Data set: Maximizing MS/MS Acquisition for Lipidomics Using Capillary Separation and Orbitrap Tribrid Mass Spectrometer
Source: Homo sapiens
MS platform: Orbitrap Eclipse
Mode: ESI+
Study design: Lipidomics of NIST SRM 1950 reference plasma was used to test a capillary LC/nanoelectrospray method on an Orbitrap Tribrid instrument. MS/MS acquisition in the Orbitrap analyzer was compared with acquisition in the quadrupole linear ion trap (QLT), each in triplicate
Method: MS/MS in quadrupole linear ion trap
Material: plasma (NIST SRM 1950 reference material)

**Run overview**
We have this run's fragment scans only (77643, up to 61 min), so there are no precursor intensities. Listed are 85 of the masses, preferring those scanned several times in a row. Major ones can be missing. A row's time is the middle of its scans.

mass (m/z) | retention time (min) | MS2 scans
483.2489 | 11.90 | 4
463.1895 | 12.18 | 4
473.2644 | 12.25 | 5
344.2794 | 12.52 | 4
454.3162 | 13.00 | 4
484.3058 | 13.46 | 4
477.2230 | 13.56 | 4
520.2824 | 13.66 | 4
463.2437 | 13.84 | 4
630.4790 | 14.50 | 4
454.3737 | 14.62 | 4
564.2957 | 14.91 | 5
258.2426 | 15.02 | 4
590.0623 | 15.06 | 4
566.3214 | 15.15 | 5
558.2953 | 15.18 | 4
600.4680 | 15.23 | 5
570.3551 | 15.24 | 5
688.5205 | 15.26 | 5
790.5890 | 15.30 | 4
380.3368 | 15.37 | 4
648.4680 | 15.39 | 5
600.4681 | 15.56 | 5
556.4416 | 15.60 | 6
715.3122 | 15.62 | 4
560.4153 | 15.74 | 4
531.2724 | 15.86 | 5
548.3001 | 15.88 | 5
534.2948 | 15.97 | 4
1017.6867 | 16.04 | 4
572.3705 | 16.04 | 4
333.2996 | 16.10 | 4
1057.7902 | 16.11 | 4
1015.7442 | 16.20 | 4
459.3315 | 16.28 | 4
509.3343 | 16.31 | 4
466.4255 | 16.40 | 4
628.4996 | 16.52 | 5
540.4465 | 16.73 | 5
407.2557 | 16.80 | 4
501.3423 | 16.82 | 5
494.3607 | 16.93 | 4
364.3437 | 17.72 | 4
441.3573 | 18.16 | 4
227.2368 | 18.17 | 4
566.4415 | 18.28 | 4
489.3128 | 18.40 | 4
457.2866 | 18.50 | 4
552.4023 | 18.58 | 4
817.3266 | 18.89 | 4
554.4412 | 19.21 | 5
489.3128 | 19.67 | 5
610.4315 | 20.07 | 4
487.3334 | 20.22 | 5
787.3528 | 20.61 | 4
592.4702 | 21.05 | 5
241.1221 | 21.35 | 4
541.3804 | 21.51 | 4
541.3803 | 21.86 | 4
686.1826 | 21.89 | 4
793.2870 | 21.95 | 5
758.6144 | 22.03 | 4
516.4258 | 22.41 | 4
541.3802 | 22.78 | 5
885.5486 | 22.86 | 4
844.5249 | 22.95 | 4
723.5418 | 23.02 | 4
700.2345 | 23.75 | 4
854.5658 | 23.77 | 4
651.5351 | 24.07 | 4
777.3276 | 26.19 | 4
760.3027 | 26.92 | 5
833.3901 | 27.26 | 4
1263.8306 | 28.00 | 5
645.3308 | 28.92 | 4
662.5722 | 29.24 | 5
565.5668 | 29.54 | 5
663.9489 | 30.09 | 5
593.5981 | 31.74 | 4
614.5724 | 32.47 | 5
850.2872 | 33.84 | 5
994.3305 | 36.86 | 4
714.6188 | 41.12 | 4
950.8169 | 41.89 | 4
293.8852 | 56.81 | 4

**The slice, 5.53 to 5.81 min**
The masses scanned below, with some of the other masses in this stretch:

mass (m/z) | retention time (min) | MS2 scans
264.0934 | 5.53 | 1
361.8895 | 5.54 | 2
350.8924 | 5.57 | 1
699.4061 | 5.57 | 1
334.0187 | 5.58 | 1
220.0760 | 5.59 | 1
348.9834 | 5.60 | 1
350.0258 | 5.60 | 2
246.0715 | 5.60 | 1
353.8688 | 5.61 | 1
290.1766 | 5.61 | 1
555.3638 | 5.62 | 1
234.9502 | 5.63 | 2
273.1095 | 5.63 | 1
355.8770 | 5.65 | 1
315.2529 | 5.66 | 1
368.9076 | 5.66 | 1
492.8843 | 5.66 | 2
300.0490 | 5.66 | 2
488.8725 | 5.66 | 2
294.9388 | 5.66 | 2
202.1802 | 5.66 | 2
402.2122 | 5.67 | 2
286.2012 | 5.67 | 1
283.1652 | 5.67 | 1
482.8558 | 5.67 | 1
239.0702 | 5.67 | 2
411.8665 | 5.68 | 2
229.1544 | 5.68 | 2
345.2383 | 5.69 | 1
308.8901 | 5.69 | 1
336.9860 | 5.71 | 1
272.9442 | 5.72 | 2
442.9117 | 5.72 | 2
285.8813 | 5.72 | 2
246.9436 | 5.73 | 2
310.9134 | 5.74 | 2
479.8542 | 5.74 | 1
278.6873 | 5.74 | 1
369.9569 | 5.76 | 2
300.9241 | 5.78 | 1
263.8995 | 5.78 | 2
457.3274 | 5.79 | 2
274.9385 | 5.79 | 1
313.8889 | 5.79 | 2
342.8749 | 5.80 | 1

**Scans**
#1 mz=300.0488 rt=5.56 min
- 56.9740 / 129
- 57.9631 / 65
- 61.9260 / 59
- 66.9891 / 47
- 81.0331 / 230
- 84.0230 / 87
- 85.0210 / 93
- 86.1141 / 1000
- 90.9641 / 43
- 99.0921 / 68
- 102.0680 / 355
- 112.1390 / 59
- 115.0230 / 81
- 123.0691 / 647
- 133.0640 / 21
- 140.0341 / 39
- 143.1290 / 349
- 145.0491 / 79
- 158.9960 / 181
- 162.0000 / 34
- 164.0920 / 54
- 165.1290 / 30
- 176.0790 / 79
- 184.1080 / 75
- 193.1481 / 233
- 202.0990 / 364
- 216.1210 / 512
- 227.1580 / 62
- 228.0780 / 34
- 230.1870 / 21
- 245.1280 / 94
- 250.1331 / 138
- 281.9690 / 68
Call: No confident formula. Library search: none.

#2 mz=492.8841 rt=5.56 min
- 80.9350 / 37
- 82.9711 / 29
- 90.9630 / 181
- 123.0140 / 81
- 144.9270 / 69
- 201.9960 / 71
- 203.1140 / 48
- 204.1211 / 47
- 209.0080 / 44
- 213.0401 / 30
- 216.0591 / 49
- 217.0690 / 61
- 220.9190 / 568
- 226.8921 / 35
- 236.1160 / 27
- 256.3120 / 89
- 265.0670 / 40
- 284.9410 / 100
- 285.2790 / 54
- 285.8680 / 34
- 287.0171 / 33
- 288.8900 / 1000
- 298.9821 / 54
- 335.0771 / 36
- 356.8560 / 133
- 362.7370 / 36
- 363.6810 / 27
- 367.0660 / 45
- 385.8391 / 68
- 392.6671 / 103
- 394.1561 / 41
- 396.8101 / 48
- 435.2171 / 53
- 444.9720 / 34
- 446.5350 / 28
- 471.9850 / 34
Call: Reads as inorganic or metal-containing ion.

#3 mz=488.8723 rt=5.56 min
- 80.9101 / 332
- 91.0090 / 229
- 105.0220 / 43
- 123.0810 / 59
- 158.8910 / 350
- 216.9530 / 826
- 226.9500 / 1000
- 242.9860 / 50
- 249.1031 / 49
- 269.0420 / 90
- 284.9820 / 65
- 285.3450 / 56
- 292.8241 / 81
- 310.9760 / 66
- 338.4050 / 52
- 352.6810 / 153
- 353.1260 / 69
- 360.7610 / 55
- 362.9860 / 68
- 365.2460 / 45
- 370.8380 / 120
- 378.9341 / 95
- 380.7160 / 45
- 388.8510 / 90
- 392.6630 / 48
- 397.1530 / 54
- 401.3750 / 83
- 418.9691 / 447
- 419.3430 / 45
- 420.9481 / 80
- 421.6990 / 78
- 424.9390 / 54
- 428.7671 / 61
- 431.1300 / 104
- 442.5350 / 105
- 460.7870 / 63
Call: Reads as inorganic or metal-containing ion.

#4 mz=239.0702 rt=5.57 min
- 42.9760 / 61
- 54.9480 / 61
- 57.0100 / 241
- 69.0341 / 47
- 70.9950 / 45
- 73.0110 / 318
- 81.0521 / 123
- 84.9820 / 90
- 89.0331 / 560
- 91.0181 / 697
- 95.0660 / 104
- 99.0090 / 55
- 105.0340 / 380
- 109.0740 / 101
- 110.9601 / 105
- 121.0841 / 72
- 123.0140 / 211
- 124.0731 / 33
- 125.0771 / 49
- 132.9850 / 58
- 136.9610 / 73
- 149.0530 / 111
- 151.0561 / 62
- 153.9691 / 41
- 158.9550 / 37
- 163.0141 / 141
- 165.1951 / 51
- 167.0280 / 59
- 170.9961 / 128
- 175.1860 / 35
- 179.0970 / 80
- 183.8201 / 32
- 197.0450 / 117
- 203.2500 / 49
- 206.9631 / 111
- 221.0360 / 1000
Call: Tentative composition C15H11O3+.

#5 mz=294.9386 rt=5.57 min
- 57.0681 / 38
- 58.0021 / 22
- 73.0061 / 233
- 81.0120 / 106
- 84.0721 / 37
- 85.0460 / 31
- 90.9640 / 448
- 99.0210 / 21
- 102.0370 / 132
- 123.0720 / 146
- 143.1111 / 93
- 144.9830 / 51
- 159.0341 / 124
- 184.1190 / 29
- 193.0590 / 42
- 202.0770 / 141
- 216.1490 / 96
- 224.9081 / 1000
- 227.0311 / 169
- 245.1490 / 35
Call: Reads as salt cluster ion. This scan alone may not settle the call.

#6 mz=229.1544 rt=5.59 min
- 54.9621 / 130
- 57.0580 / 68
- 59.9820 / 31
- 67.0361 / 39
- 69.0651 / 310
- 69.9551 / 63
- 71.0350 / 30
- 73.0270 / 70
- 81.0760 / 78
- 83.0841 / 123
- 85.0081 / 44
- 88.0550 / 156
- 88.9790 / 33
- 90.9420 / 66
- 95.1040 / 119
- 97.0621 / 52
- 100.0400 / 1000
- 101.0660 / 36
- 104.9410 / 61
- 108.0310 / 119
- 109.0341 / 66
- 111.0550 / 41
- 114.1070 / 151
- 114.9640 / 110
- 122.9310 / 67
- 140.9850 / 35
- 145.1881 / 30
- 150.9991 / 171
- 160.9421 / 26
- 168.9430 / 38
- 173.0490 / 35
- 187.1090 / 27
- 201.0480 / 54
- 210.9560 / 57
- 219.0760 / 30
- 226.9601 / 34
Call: Tentative composition C11H21N2O3+. This scan alone may not settle the call.

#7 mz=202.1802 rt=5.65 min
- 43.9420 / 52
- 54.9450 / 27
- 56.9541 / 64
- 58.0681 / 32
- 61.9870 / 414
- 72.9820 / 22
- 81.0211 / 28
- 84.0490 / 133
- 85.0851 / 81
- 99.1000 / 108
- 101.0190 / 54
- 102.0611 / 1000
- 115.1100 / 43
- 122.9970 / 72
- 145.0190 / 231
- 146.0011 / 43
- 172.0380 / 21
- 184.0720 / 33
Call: Tentative composition C11H24NO2+. Some main peaks are unassigned, so the spectrum may be mixed.

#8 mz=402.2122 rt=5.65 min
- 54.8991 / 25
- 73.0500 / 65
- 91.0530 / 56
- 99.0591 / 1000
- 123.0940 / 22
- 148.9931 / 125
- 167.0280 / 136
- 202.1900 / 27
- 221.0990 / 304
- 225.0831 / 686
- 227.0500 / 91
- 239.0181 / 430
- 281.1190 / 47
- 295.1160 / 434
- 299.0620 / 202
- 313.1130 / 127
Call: Reads as siloxane background ion. This scan alone may not settle the call.

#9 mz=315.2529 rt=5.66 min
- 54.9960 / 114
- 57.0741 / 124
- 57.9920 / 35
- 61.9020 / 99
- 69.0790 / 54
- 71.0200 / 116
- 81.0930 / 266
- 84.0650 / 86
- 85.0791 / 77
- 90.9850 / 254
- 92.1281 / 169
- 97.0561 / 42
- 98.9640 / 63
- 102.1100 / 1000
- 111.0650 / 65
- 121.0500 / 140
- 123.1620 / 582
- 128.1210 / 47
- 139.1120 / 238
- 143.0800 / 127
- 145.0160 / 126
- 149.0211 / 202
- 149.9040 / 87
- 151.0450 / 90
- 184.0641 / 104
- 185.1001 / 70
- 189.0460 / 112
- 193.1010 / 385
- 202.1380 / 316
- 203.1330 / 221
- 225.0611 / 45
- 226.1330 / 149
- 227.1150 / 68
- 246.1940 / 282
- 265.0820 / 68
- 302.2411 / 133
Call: Tentative composition C18H35O4+. Some main peaks are unassigned, so the spectrum may be mixed.

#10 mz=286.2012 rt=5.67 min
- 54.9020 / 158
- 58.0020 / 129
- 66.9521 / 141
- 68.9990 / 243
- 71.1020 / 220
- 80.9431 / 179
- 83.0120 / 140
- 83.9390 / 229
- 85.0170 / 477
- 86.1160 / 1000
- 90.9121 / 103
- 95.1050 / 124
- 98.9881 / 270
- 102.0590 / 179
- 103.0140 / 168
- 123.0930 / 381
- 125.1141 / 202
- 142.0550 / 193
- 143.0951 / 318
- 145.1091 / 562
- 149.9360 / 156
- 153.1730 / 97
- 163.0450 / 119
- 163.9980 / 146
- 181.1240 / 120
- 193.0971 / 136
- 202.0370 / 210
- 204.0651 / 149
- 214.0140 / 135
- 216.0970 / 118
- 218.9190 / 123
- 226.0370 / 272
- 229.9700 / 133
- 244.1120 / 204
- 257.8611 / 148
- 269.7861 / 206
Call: Tentative composition C15H28NO4+. This scan alone may not settle the call. Some main peaks are unassigned, so the spectrum may be mixed.

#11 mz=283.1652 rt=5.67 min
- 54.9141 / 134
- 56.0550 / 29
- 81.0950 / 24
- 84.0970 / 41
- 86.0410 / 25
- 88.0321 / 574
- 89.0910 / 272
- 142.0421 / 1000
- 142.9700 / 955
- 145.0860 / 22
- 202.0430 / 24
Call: Tentative composition C14H23N2O4+. This scan alone may not settle the call.

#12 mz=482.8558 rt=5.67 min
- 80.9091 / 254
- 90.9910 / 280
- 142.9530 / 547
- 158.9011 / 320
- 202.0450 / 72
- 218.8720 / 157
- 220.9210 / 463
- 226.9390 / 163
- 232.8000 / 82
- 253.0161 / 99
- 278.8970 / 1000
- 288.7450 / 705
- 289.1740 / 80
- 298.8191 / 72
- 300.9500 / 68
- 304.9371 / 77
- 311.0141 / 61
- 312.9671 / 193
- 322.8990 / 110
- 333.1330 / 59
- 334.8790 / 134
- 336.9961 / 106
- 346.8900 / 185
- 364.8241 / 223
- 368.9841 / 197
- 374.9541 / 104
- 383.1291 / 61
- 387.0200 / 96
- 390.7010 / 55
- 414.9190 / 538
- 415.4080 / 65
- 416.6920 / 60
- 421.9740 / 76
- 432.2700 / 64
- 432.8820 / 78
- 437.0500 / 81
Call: Reads as inorganic or metal-containing ion.

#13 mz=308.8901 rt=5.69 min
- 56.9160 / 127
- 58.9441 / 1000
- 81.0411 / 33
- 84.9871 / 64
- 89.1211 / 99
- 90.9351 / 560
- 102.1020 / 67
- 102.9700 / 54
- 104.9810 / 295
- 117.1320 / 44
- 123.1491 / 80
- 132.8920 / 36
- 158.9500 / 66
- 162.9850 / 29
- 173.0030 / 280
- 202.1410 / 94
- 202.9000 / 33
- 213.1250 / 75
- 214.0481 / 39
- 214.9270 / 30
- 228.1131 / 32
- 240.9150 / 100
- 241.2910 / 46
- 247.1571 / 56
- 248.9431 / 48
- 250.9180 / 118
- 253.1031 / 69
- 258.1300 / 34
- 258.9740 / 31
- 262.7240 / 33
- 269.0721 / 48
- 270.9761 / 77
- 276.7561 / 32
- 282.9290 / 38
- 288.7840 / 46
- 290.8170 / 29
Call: Reads as inorganic or metal-containing ion.

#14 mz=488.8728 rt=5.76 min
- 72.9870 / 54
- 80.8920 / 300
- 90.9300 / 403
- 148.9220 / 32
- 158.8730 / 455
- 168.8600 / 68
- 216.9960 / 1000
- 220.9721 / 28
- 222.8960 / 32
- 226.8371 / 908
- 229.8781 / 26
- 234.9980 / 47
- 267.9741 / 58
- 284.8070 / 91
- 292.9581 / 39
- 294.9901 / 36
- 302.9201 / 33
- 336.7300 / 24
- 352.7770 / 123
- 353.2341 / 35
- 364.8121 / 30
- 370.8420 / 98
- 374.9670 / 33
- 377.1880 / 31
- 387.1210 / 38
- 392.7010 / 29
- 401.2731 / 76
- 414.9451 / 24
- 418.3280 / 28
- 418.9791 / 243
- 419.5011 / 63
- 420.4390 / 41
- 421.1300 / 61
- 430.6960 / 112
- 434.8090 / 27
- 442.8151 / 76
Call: Reads as inorganic or metal-containing ion.

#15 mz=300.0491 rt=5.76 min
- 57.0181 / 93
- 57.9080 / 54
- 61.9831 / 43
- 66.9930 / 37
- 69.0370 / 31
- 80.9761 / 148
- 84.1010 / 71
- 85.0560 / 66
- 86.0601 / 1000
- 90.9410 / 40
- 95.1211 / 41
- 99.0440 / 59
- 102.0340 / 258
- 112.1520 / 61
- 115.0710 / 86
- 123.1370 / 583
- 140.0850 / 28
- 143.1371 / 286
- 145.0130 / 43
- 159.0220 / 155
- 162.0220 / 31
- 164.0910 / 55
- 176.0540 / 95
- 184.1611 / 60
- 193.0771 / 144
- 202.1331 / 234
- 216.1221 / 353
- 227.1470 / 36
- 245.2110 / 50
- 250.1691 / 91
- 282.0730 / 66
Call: No confident formula. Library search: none.

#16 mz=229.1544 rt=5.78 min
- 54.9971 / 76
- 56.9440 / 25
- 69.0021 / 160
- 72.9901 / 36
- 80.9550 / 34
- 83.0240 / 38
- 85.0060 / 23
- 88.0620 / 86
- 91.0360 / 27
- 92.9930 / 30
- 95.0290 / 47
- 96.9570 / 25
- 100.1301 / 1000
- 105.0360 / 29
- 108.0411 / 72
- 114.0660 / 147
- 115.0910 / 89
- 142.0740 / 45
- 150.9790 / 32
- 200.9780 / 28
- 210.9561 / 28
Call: Tentative composition C11H21N2O3+. This scan alone may not settle the call. Some main peaks are unassigned, so the spectrum may be mixed.

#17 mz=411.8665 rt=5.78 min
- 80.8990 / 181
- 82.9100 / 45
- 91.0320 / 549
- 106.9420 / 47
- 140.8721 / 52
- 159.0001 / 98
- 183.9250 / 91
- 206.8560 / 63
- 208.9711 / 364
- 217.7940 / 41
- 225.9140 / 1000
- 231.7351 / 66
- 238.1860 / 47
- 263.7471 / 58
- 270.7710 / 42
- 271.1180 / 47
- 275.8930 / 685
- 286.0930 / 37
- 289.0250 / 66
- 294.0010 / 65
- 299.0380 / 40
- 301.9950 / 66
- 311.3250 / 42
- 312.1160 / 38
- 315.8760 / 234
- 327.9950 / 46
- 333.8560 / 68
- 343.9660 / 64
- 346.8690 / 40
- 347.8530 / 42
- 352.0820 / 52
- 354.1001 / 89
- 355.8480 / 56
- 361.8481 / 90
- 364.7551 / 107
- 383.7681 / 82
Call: Reads as inorganic or metal-containing ion.

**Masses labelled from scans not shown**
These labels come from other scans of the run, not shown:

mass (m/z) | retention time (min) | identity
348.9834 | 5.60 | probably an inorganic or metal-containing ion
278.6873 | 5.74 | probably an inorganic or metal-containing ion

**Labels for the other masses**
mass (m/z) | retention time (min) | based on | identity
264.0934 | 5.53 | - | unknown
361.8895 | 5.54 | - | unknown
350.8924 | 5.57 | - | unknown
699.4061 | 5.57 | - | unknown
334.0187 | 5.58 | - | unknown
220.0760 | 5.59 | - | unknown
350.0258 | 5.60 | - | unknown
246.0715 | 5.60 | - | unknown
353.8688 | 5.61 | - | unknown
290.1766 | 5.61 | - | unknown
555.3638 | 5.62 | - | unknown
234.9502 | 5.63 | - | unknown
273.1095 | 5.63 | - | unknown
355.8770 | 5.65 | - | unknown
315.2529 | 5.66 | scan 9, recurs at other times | tentatively C18H35O4+ (the spectrum may be mixed) (perhaps background, or a peak's tail)
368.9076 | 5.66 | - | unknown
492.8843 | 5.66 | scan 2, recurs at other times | probably an inorganic or metal-containing ion (perhaps background, or a peak's tail)
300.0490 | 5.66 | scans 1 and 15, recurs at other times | unknown (perhaps background, or a peak's tail)
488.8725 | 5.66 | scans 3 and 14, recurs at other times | probably an inorganic or metal-containing ion (perhaps background, or a peak's tail)
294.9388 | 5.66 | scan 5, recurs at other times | probably a salt cluster ion (perhaps background, or a peak's tail)
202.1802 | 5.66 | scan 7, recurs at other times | tentatively C11H24NO2+ (the spectrum may be mixed) (perhaps background, or a peak's tail)
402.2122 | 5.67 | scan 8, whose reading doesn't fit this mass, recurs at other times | unknown (perhaps background, or a peak's tail)
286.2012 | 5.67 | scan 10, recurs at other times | tentatively C15H28NO4+ (the spectrum may be mixed) (perhaps background, or a peak's tail)
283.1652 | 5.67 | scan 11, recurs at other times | tentatively C14H23N2O4+ (perhaps background, or a peak's tail)
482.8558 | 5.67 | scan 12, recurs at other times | probably an inorganic or metal-containing ion (perhaps background, or a peak's tail)
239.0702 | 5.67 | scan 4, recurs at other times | tentatively C15H11O3+ (perhaps background, or a peak's tail)
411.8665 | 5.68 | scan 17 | probably an inorganic or metal-containing ion
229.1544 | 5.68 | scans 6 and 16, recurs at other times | tentatively C11H21N2O3+ (perhaps background, or a peak's tail)
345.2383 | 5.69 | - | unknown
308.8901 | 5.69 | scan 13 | probably an inorganic or metal-containing ion
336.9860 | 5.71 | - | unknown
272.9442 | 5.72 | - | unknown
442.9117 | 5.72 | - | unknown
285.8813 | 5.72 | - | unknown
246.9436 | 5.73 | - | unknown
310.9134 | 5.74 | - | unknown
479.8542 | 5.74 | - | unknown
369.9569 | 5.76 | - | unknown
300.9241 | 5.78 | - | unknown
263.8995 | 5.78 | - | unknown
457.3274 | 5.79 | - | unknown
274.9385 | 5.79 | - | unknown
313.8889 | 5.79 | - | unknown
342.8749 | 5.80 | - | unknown